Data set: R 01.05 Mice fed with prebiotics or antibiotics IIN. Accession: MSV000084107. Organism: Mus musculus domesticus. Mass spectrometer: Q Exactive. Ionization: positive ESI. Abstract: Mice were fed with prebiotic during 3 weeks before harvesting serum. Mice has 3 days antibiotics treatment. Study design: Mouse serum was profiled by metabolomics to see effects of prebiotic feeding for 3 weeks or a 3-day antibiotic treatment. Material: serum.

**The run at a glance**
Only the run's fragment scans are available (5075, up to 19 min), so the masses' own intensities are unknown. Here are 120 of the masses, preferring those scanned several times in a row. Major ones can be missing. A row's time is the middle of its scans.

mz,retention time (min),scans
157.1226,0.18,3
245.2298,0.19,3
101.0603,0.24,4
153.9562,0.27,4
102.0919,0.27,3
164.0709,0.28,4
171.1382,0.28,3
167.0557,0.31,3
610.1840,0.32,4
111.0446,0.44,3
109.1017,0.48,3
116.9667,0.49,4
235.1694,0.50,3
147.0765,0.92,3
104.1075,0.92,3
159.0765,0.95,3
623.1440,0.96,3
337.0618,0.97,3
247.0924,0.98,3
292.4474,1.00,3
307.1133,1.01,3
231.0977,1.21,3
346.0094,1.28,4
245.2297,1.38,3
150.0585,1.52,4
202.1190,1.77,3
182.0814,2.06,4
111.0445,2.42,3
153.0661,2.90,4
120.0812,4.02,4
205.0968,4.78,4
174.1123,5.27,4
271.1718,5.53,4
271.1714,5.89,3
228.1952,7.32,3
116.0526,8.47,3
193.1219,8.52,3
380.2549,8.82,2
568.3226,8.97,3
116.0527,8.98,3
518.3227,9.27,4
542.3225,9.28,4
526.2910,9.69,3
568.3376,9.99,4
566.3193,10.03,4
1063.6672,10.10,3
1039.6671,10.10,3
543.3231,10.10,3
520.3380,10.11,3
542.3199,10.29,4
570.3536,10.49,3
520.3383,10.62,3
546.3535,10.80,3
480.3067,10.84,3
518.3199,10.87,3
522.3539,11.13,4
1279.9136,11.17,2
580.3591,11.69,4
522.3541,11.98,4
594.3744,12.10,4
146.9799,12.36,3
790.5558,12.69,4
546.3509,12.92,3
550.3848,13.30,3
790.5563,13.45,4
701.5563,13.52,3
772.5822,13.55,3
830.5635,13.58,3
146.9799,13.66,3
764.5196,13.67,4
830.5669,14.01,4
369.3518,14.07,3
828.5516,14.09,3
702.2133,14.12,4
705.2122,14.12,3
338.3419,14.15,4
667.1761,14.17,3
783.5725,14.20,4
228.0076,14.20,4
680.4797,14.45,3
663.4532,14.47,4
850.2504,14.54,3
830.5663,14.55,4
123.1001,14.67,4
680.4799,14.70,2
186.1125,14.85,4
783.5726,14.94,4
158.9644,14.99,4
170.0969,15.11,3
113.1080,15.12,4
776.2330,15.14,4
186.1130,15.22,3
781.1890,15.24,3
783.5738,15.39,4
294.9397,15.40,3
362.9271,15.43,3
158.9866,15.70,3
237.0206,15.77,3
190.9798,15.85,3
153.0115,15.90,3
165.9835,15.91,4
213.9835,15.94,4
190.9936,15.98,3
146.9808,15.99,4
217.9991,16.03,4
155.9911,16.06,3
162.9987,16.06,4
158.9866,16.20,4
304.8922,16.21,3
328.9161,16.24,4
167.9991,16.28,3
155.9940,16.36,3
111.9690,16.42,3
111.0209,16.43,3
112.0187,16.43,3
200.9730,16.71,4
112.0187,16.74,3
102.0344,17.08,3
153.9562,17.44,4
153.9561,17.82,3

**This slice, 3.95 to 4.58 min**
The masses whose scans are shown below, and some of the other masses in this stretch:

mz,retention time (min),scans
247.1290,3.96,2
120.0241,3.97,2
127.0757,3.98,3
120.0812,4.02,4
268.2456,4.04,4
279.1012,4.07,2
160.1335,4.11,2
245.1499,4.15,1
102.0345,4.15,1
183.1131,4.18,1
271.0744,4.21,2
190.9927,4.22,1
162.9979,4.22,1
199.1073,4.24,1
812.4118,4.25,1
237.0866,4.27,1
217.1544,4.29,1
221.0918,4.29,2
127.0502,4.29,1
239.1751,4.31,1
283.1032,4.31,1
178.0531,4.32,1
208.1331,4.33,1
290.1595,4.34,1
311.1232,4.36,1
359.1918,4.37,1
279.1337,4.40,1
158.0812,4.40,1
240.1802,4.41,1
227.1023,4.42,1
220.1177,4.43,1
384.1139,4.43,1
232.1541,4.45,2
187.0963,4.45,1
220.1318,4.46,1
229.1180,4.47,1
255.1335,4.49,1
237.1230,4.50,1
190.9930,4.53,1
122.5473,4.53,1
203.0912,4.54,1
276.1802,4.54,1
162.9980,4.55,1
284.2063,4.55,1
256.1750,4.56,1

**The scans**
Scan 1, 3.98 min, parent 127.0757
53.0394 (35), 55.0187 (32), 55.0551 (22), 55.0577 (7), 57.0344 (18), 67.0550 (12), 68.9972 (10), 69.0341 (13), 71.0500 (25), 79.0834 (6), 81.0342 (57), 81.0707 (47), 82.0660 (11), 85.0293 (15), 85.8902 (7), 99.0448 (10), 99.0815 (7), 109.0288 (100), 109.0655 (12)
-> Composition C7H11O2+; not identified further. Confidence 0.99.
Peak assignments:
- m/z 109.0655 C7H9O+ (loss of H2O)
- m/z 99.0815 C6H11O+ (loss of CO)
- m/z 99.0448 C5H7O2+ (loss of C2H4)
- m/z 85.0293 C4H5O2+ (loss of C3H6)
- m/z 81.0707 C6H9+ (loss of CH2O2)
- m/z 81.0342 C5H5O+ (loss of C2H6O)
- m/z 71.0500 C4H7O+ (loss of C3H4O)
- m/z 69.0341 C4H5O+ (loss of C3H6O)
- m/z 68.9972 C3HO2+ (loss of C4H10)
- m/z 67.0550 C5H7+ (loss of C2H4O2)
- m/z 57.0344 C3H5O+ (loss of C4H6O)
- m/z 55.0551 C4H7+ (loss of C3H4O2)
- m/z 55.0187 C3H3O+ (loss of C4H8O)
- m/z 53.0394 C4H5+ (loss of C3H6O2)

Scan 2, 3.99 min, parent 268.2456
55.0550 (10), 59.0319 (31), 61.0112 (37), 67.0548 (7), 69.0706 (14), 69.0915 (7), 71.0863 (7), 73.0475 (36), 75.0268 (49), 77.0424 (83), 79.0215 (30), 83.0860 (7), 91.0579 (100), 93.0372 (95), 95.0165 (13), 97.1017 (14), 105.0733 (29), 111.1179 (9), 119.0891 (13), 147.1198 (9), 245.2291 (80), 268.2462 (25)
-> Fragments with one fitting formula: 67.0548 C5H7+, 55.0550 C4H7+.

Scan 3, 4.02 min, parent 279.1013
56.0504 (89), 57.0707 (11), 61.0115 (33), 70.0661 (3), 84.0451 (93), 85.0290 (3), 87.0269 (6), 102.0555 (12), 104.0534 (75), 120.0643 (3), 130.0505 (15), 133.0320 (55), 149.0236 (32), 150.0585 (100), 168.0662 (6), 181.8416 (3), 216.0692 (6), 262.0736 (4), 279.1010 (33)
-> C10H18N2O5S, seen as [M+H]+. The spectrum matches gamma-Glutamylmethionine, S(C)CCC(N=C(O)CCC(N)C(=O)O)C(=O)O (MSI level 2). Class: Carboxylic acids and derivatives.
Peak assignments:
- m/z 279.1010 precursor
- m/z 262.0736 C10H16NO5S+ (loss of NH3)
- m/z 216.0692 C9H14NO3S+ (loss of CH5NO2)
- m/z 168.0662 C8H10NO3+
- m/z 150.0585 C5H12NO2S+
- m/z 133.0320 C5H9O2S+ from *C(CCSC)C(=O)O
- m/z 130.0505 C5H8NO3+
- m/z 104.0534 C4H10NS+
- m/z 102.0555 C4H8NO2+ from *CCC(N)C(=O)O
- m/z 87.0269 C4H7S+
- m/z 85.0290 C4H5O2+
- m/z 84.0451 C4H6NO+
- m/z 61.0115 C2H5S+
- m/z 56.0504 C3H6N+

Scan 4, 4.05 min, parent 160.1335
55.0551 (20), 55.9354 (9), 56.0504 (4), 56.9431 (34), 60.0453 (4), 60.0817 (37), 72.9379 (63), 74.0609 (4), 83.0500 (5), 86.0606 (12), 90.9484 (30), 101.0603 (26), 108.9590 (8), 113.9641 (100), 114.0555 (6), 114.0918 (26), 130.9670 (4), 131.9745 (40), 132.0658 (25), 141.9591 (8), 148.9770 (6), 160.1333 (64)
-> Tentative composition C8H18NO2+. Some main peaks are unassigned, so the spectrum may be mixed.

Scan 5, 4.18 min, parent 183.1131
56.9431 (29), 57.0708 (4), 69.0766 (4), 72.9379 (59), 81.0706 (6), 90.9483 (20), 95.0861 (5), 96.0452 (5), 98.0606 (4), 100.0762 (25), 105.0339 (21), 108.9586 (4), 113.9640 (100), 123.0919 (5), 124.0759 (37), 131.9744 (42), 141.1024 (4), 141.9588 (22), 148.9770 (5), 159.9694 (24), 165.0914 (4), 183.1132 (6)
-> Tentative composition C9H15N2O2+. The call may need more than this one scan. Some main peaks are unassigned, so the spectrum may be mixed.

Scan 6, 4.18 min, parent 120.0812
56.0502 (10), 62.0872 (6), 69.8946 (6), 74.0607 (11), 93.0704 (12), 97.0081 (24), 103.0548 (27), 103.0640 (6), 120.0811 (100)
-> Composition C8H10N+; not identified further.

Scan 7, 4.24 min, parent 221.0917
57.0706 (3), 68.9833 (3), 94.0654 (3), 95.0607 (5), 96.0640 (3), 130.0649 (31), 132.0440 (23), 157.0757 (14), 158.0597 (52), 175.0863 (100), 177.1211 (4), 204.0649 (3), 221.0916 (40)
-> Ion C11H13N2O3+, likely [M+H]+ of C11H12N2O3; structure open. Confidence 0.96. Likely class: Indoles and derivatives.
Possible structures for C11H12N2O3 [M+H]+ (probability):
- 0.44 Oxindolylalanine, NC(CC1C(=O)Nc2ccccc21)C(=O)O
- 0.04 O=C(O)C1CC2c3ccccc3NOC2N1
- 0.04 2-(3-amino-2-oxo-3,4-dihydro-1H-quinolin-4-yl)acetic acid, NC1C(=O)Nc2ccccc2C1CC(=O)O
- 0.03 O=C(O)C1CC2(O)c3ccccc3NC2N1
- 0.45 not listed
Peak assignments:
- m/z 221.0916 precursor
- m/z 175.0863 C10H11N2O+ (loss of CH2O2)
- m/z 158.0597 C10H8NO+ (loss of CH5NO2)
- m/z 157.0757 C10H9N2+ (loss of CH2O2 + H2O)
- m/z 132.0440 C8H6NO+ (loss of C3H7NO2)
- m/z 130.0649 C9H8N+ (loss of C2H5NO3)
- m/z 95.0607 C5H7N2+

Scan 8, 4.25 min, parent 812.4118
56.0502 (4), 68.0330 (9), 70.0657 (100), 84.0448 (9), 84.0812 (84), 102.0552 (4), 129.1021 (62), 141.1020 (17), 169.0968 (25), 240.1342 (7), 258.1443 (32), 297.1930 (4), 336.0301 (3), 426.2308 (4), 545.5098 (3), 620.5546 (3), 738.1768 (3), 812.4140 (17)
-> Fragments with one fitting formula: 84.0812 C5H10N+, 84.0448 C4H6NO+, 70.0657 C4H8N+. Commonly read as 84.0812 (lysine or pipecolate immonium), 70.0657 (proline immonium), though other structures fit.

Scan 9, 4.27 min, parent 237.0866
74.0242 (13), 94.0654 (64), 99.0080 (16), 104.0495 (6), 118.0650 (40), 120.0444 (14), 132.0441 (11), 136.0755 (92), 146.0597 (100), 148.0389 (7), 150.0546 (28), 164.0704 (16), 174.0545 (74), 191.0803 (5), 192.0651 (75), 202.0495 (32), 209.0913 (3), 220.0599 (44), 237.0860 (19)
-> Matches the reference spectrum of Formylkynurenine. Formula C11H12N2O4, ion [M+H]+, structure NC(CC(=O)c1ccccc1NC=O)C(=O)O. Class: Organooxygen compounds.
Peak assignments:
- m/z 237.0860 precursor
- m/z 220.0599 C11H10NO4+ (loss of NH3)
- m/z 202.0495 C11H8NO3+ (loss of H2O + NH3)
- m/z 192.0651 C10H10NO3+ (loss of CH3NO)
- m/z 174.0545 C10H8NO2+ (loss of CH5NO2)
- m/z 164.0704 C9H10NO2+ from *CC(=O)c1ccccc1NC=O
- m/z 150.0546 C8H8NO2+ from *C(=O)c1ccccc1NC=O
- m/z 148.0389 C8H6NO2+ from *C(=O)c1ccccc1NC=O
- m/z 146.0597 C9H8NO+ (loss of C2H5NO3)
- m/z 136.0755 C8H10NO+
- m/z 132.0441 C8H6NO+
- m/z 120.0444 C7H6NO+ from *c1ccccc1NC=O
- m/z 118.0650 C8H8N+
- m/z 104.0495 C7H6N+
- m/z 99.0080 C4H3O3+
- m/z 94.0654 C6H8N+
- m/z 74.0242 C2H4NO2+

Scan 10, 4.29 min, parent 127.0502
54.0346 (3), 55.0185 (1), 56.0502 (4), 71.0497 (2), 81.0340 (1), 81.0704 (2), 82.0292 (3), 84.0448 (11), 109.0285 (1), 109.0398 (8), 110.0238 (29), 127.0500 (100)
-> Putatively Thymine (C5H6N2O2, [M+H]+): Cc1cnc(O)nc1O. Belongs to Diazines.
Peak assignments:
- m/z 127.0500 precursor
- m/z 110.0238 C5H4NO2+ (loss of NH3)
- m/z 109.0398 C5H5N2O+ (loss of H2O)
- m/z 84.0448 C4H6NO+ (loss of HNCO)
- m/z 82.0292 C4H4NO+ (loss of CH3NO)
- m/z 56.0502 C3H6N+ (loss of C2HNO2)
- m/z 54.0346 C3H4N+ (loss of C2H3NO2)

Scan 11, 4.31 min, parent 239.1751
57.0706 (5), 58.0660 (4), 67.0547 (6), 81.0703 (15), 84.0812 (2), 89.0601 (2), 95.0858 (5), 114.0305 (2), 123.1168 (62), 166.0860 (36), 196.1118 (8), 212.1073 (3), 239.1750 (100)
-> Ion C13H23N2O2+, likely [M+H]+ of C13H22N2O2; structure open. Confidence 0.98.
Possible structures for C13H22N2O2 [M+H]+ (probability):
- 0.49 1-(2,2,6,6-tetramethylpiperidin-4-yl)pyrrolidine-2,5-dione, CC1(C)CC(N2C(=O)CCC2=O)CC(C)(C)N1
- 0.12 1-(2,2,6,6-tetramethylpiperidin-4-yl)pyrrolidine-2,4-dione, CC1(C)CC(N2CC(=O)CC2=O)CC(C)(C)N1
- 0.04 3-(2,2,6,6-tetramethylpiperidin-4-yl)pyrrolidine-2,5-dione, CC1(C)CC(C2CC(=O)NC2=O)CC(C)(C)N1
- 0.35 not listed
Peak assignments:
- m/z 239.1750 precursor
- m/z 166.0860 C9H12NO2+ (loss of C4H11N)
- m/z 123.1168 C9H15+
- m/z 95.0858 C7H11+
- m/z 81.0703 C6H9+
- m/z 67.0547 C5H7+
- m/z 58.0660 C3H8N+
- m/z 57.0706 C4H9+

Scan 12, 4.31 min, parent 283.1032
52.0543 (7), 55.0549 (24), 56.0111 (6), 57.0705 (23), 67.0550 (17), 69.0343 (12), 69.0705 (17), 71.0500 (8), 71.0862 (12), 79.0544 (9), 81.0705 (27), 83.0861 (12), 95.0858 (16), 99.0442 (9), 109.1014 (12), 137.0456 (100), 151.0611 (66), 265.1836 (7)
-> Ion C11H15N4O5+, likely [M+H]+ of C11H14N4O5; structure open. Confidence 0.86.
Possible structures for C11H14N4O5 [M+H]+ (probability):
- 0.18 6-O-methylinosine, COc1ncnc2c1ncn2C1OC(CO)C(O)C1O
- 0.03 1-Methylinosine, Cn1cnc2c(ncn2C2OC(CO)C(O)C2O)c1=O
- 0.79 not listed
Peak assignments:
- m/z 151.0611 C6H7N4O+
- m/z 137.0456 C5H5N4O+
- m/z 109.1014 C8H13+
- m/z 99.0442 C5H7O2+
- m/z 95.0858 C7H11+
- m/z 83.0861 C6H11+
- m/z 81.0705 C6H9+
- m/z 79.0544 C6H7+
- m/z 71.0862 C5H11+
- m/z 71.0500 C4H7O+
- m/z 69.0705 C5H9+
- m/z 69.0343 C4H5O+
- m/z 67.0550 C5H7+
- m/z 57.0705 C4H9+
- m/z 55.0549 C4H7+

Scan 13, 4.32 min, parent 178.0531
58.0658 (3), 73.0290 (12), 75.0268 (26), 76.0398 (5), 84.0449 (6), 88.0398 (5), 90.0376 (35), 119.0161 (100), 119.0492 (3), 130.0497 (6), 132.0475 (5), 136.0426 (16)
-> Ion C6H12NO3S+, likely [M+H]+ of C6H11NO3S; structure open. Confidence 0.99. Likely class: Carboxylic acids and derivatives.
Possible structures for C6H11NO3S [M+H]+ (probability):
- 0.38 N-Acetyl-S-methyl-cysteine, CSCC(NC(C)=O)C(=O)O
- 0.62 not listed
Peak assignments:
- m/z 136.0426 C4H10NO2S+ (loss of C2H2O)
- m/z 132.0475 C5H10NOS+ (loss of CH2O2)
- m/z 130.0497 C5H8NO3+ (loss of CH4S)
- m/z 119.0161 C4H7O2S+ (loss of C2H5NO)
- m/z 90.0376 C3H8NS+ (loss of C3H4O3)
- m/z 88.0398 C3H6NO2+ (loss of C3H6OS)
- m/z 84.0449 C4H6NO+ (loss of C2H6O2S)
- m/z 76.0398 C2H6NO2+
- m/z 75.0268 C3H7S+
- m/z 73.0290 C3H5O2+

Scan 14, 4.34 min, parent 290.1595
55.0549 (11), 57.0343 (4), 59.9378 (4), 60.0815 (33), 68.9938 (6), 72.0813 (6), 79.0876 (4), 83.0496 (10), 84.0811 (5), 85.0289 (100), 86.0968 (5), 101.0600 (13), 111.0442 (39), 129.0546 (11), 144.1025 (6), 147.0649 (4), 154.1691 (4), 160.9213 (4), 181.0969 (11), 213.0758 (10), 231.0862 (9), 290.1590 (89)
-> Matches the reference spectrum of CAR 6:1;O2: C13H23NO6, ion [M+H]+. Class: acylcarnitine.
Peak assignments:
- m/z 290.1590 precursor
- m/z 231.0862 C10H15O6+ (loss of C3H9N)
- m/z 213.0758 C10H13O5+
- m/z 144.1025 C7H14NO2+
- m/z 129.0546 C6H9O3+
- m/z 111.0442 C6H7O2+
- m/z 101.0600 C5H9O2+
- m/z 85.0289 C4H5O2+
- m/z 83.0496 C5H7O+
- m/z 60.0815 C3H10N+
- m/z 57.0343 C3H5O+
- m/z 55.0549 C4H7+

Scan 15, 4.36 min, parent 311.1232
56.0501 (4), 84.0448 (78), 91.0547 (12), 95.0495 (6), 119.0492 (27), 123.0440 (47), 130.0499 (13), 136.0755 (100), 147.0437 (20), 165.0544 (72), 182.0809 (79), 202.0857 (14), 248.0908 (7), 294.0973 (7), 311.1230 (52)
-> [M+H]+ of Glutamyltyrosine (C14H18N2O6); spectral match. NC(CCC(=O)NC(Cc1ccc(O)cc1)C(=O)O)C(=O)O Regioisomers cannot be ruled out by MS2. Belongs to Carboxylic acids and derivatives.
Peak assignments:
- m/z 311.1230 precursor
- m/z 294.0973 C14H16NO6+ (loss of NH3)
- m/z 248.0908 C13H14NO4+ (loss of CH5NO2)
- m/z 202.0857 C12H12NO2+
- m/z 182.0809 C9H12NO3+ from *NC(Cc1ccc(O)cc1)C(=O)O
- m/z 165.0544 C9H9O3+ from *C(Cc1ccc(O)cc1)C(=O)O
- m/z 147.0437 C9H7O2+
- m/z 136.0755 C8H10NO+ tyrosine immonium
- m/z 130.0499 C5H8NO3+ from *C(=O)CCC(N)C(=O)O
- m/z 123.0440 C7H7O2+
- m/z 119.0492 C8H7O+
- m/z 95.0495 C6H7O+ from *c1ccc(O)cc1
- m/z 91.0547 C7H7+ benzyl/tropylium
- m/z 84.0448 C4H6NO+

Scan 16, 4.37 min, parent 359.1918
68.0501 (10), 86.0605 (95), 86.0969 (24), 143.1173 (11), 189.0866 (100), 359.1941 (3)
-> Ion C15H27N4O6+, likely [M+H]+ of C15H26N4O6; structure open. Confidence 1.00. Likely class: Carboxylic acids and derivatives.
Possible structures for C15H26N4O6 [M+H]+ (probability):
- 0.10 CC(C)CC(NC(=O)CN)C(=O)N1CC(O)CC1C(=O)NCC(=O)O (in silico)
- 0.04 CCC(C)C(NC(=O)CN)C(=O)N1CC(O)CC1C(=O)NCC(=O)O (in silico)
- 0.86 not listed
Peak assignments:
- m/z 359.1941 precursor
- m/z 189.0866 C7H13N2O4+
- m/z 143.1173 C7H15N2O+
- m/z 86.0969 C5H12N+
- m/z 86.0605 C4H8NO+
- m/z 68.0501 C4H6N+

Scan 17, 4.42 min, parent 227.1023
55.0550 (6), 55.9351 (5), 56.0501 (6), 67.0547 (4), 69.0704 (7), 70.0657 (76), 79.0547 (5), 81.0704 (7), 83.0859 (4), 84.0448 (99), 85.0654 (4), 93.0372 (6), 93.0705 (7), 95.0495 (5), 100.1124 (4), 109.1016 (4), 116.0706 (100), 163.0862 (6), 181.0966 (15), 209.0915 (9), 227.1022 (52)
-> [M+H]+, C10H14N2O4, O=C1CCC(C(=O)N2CCCC2C(=O)O)N1, PyroGlu-Pro [level 2] Stereochemistry is not determined. Belongs to Organic acids and derivatives > Carboxylic acids and derivatives.
Peak assignments:
- m/z 227.1022 precursor
- m/z 209.0915 C10H13N2O3+ (loss of H2O)
- m/z 181.0966 C9H13N2O2+ (loss of CH2O2)
- m/z 116.0706 C5H10NO2+
- m/z 84.0448 C4H6NO+ from *C1CCC(=O)N1
- m/z 70.0657 C4H8N+ pyrrolinium (proline/pyrrolidine immonium)
- m/z 56.0501 C3H6N+

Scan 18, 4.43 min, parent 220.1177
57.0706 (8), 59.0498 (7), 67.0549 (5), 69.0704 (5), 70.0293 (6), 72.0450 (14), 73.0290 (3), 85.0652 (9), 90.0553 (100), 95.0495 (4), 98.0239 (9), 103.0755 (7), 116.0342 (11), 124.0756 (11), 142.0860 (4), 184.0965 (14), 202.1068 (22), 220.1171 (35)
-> Neutral formula C9H17NO5 ([M+H]+); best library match pantothenic acid, SMILES CC(C)(CO)C(O)C(=O)NCCC(=O)O. Compound class: Organic oxygen compounds > Organooxygen compounds.
Peak assignments:
- m/z 220.1171 precursor
- m/z 202.1068 C9H16NO4+ (loss of H2O)
- m/z 184.0965 C9H14NO3+ (loss of 2 H2O)
- m/z 142.0860 C7H12NO2+ (loss of C2H6O3)
- m/z 124.0756 C7H10NO+
- m/z 116.0342 C4H6NO3+ from *C(=O)NCCC(=O)O
- m/z 103.0755 C5H11O2+ from *C(O)C(C)(C)CO
- m/z 98.0239 C4H4NO2+
- m/z 95.0495 C6H7O+
- m/z 90.0553 C3H8NO2+
- m/z 85.0652 C5H9O+
- m/z 73.0290 C3H5O2+
- m/z 72.0450 C3H6NO+
- m/z 70.0293 C3H4NO+
- m/z 69.0704 C5H9+
- m/z 67.0549 C5H7+
- m/z 59.0498 C3H7O+
- m/z 57.0706 C4H9+

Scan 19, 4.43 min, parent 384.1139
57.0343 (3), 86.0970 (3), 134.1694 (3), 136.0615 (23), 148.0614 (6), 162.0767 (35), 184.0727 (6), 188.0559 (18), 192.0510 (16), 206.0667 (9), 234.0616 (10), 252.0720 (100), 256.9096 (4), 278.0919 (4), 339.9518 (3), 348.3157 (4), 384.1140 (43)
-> Neutral formula C14H17N5O8 ([M+H]+); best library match S-N6-succinyladenosine, SMILES O=C(O)CC(Nc1ncnc2c1ncn2C1OC(CO)C(O)C1O)C(=O)O. (Nucleosides, nucleotides, and analogues / Purine nucleosides)

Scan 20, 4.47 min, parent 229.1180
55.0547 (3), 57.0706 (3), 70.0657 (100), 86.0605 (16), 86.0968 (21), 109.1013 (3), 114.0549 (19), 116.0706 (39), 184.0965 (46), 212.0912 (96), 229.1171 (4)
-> Ion C10H17N2O4+, likely [M+H]+ of C10H16N2O4; structure open. Confidence 0.96. Likely class: Carboxylic acids and derivatives.
Possible structures for C10H16N2O4 [M+H]+ (probability):
- 0.43 CC(CC(N)=O)C(=O)N1CCCC1C(=O)O
- 0.06 Hydroxyprolyl-Proline, O=C(O)C1CCCN1C(=O)C1CC(O)CN1
- 0.04 NC(=O)CCCC(=O)N1CCCC1C(=O)O (in silico)
- 0.03 1-[(2S)-2-acetamidopropanoyl]pyrrolidine-2-carboxylic acid, CC(=O)NC(C)C(=O)N1CCCC1C(=O)O
- 0.44 not listed
Peak assignments:
- m/z 229.1171 precursor
- m/z 212.0912 C10H14NO4+ (loss of NH3)
- m/z 184.0965 C9H14NO3+ (loss of CH3NO)
- m/z 116.0706 C5H10NO2+
- m/z 114.0549 C5H8NO2+
- m/z 86.0968 C5H12N+
- m/z 86.0605 C4H8NO+
- m/z 70.0657 C4H8N+

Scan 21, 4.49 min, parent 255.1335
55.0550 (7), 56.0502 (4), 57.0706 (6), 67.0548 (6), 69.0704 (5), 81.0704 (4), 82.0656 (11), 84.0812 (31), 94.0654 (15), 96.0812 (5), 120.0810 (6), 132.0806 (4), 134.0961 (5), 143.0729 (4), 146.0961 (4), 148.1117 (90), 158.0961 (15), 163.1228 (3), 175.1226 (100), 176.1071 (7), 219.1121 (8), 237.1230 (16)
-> [M+H]+ of C12H18N2O4; best candidate, uncertain: pyrraline, NC(CCCCn1c(C=O)ccc1CO)C(=O)O. Confidence 0.70. Likely class: Carboxylic acids and derivatives.
Possible structures for C12H18N2O4 [M+H]+ (probability):
- 0.70 pyrraline, NC(CCCCn1c(C=O)ccc1CO)C(=O)O
- 0.04 NC(CCCCc1cc(CO)[nH]c1C=O)C(=O)O
- 0.26 not listed
Peak assignments:
- m/z 237.1230 C12H17N2O3+ (loss of H2O)
- m/z 219.1121 C12H15N2O2+ (loss of 2 H2O)
- m/z 176.1071 C11H14NO+ (loss of CH5NO3)
- m/z 175.1226 C11H15N2+ (loss of CH4O4)
- m/z 158.0961 C11H12N+
- m/z 148.1117 C10H14N+
- m/z 134.0961 C9H12N+
- m/z 120.0810 C8H10N+
- m/z 96.0812 C6H10N+
- m/z 94.0654 C6H8N+
- m/z 84.0812 C5H10N+
- m/z 82.0656 C5H8N+
- m/z 81.0704 C6H9+
- m/z 69.0704 C5H9+
- m/z 67.0548 C5H7+
- m/z 57.0706 C4H9+
- m/z 56.0502 C3H6N+
- m/z 55.0550 C4H7+

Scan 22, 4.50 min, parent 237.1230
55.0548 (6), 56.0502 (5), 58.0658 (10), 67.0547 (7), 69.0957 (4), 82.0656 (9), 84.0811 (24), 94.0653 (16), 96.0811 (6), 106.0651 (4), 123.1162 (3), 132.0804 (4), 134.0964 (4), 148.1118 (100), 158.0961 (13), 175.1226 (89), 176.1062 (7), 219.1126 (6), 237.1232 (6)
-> Comes out with scan 21, and the two masses fit one molecule, C12H18N2O4, as [M+H]+ there and [M+H-H2O]+ here. So this ion is probably C12H17N2O3+.
Peak assignments:
- m/z 237.1232 precursor
- m/z 219.1126 C12H15N2O2+ (loss of H2O)
- m/z 176.1062 C11H14NO+ (loss of CH3NO2)
- m/z 175.1226 C11H15N2+ (loss of CH2O3)
- m/z 158.0961 C11H12N+ (loss of CH5NO3)
- m/z 148.1118 C10H14N+ (loss of C2H3NO3)
- m/z 96.0811 C6H10N+
- m/z 94.0653 C6H8N+
- m/z 84.0811 C5H10N+
- m/z 82.0656 C5H8N+
- m/z 67.0547 C5H7+
- m/z 58.0658 C3H8N+
- m/z 56.0502 C3H6N+
- m/z 55.0548 C4H7+

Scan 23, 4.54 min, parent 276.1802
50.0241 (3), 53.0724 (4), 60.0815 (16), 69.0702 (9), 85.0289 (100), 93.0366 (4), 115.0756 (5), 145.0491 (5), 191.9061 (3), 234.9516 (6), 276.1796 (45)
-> CAR 6:0;O, C13H25NO5, [M+H]+; acylcarnitine by its class-specific fragments.
Peak assignments:
- m/z 276.1796 precursor
- m/z 145.0491 C6H9O4+
- m/z 115.0756 C6H11O2+
- m/z 85.0289 C4H5O2+
- m/z 69.0702 C5H9+
- m/z 60.0815 C3H10N+

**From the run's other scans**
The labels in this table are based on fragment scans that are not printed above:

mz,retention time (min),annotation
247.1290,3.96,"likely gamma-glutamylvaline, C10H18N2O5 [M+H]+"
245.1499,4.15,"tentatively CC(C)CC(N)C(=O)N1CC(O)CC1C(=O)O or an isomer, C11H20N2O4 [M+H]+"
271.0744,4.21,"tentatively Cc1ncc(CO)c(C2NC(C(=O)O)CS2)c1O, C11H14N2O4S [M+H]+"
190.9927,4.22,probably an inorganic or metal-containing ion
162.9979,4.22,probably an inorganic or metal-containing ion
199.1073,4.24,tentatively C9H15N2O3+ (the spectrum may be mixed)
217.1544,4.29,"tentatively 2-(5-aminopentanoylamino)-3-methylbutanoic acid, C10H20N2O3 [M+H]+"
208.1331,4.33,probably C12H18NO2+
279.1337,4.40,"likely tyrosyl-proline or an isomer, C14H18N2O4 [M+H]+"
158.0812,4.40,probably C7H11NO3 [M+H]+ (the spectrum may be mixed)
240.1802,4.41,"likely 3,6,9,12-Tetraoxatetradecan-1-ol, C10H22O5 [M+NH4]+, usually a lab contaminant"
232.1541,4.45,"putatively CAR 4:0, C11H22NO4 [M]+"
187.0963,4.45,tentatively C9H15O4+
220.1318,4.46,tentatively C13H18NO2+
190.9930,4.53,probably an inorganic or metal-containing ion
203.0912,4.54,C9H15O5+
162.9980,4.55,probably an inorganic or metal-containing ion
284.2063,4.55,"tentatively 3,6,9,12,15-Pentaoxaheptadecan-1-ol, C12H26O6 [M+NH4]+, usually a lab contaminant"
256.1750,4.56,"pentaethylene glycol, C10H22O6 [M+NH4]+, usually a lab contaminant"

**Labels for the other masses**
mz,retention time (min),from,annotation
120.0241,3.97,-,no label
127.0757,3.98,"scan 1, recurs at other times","C7H11O2+ (perhaps background, or a peak's tail)"
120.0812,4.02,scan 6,probably C8H10N+
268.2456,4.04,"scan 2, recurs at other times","no label (perhaps background, or a peak's tail)"
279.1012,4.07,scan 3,"putatively gamma-Glutamylmethionine, C10H18N2O5S [M+H]+"
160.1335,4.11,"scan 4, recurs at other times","tentatively C8H18NO2+ (the spectrum may be mixed) (perhaps background, or a peak's tail)"
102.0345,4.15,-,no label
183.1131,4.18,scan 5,tentatively C9H15N2O2+ (the spectrum may be mixed)
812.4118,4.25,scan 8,no label
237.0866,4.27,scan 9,"putatively Formylkynurenine, C11H12N2O4 [M+H]+"
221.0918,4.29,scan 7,probably C11H12N2O3 [M+H]+
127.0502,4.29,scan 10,"putatively Thymine, C5H6N2O2 [M+H]+"
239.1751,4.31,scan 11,probably C13H22N2O2 [M+H]+
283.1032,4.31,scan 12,probably C11H14N4O5 [M+H]+
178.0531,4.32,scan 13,probably C6H11NO3S [M+H]+
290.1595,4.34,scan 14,"putatively CAR 6:1;O2, C13H23NO6 [M+H]+"
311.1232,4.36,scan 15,"putatively Glutamyltyrosine, C14H18N2O6 [M+H]+"
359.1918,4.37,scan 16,probably C15H26N4O6 [M+H]+
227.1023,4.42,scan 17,"putatively PyroGlu-Pro, C10H14N2O4 [M+H]+"
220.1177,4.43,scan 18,"putatively pantothenic acid, C9H17NO5 [M+H]+"
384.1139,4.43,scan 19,"putatively S-N6-succinyladenosine, C14H17N5O8 [M+H]+"
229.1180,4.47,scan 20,probably C10H16N2O4 [M+H]+
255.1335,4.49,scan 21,"tentatively pyrraline, C12H18N2O4 [M+H]+"
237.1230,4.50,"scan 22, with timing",probably [M+H-H2O]+ of the molecule that gives 255.1335 (tentatively pyrraline)
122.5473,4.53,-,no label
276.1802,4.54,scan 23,"CAR 6:0;O, C13H25NO5 [M+H]+"

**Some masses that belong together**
- At 4.49 min, 2 masses probably come from one molecule, tentatively pyrraline (C12H18N2O4): 255.1335 [M+H]+ and 237.1230 [M+H-H2O]+.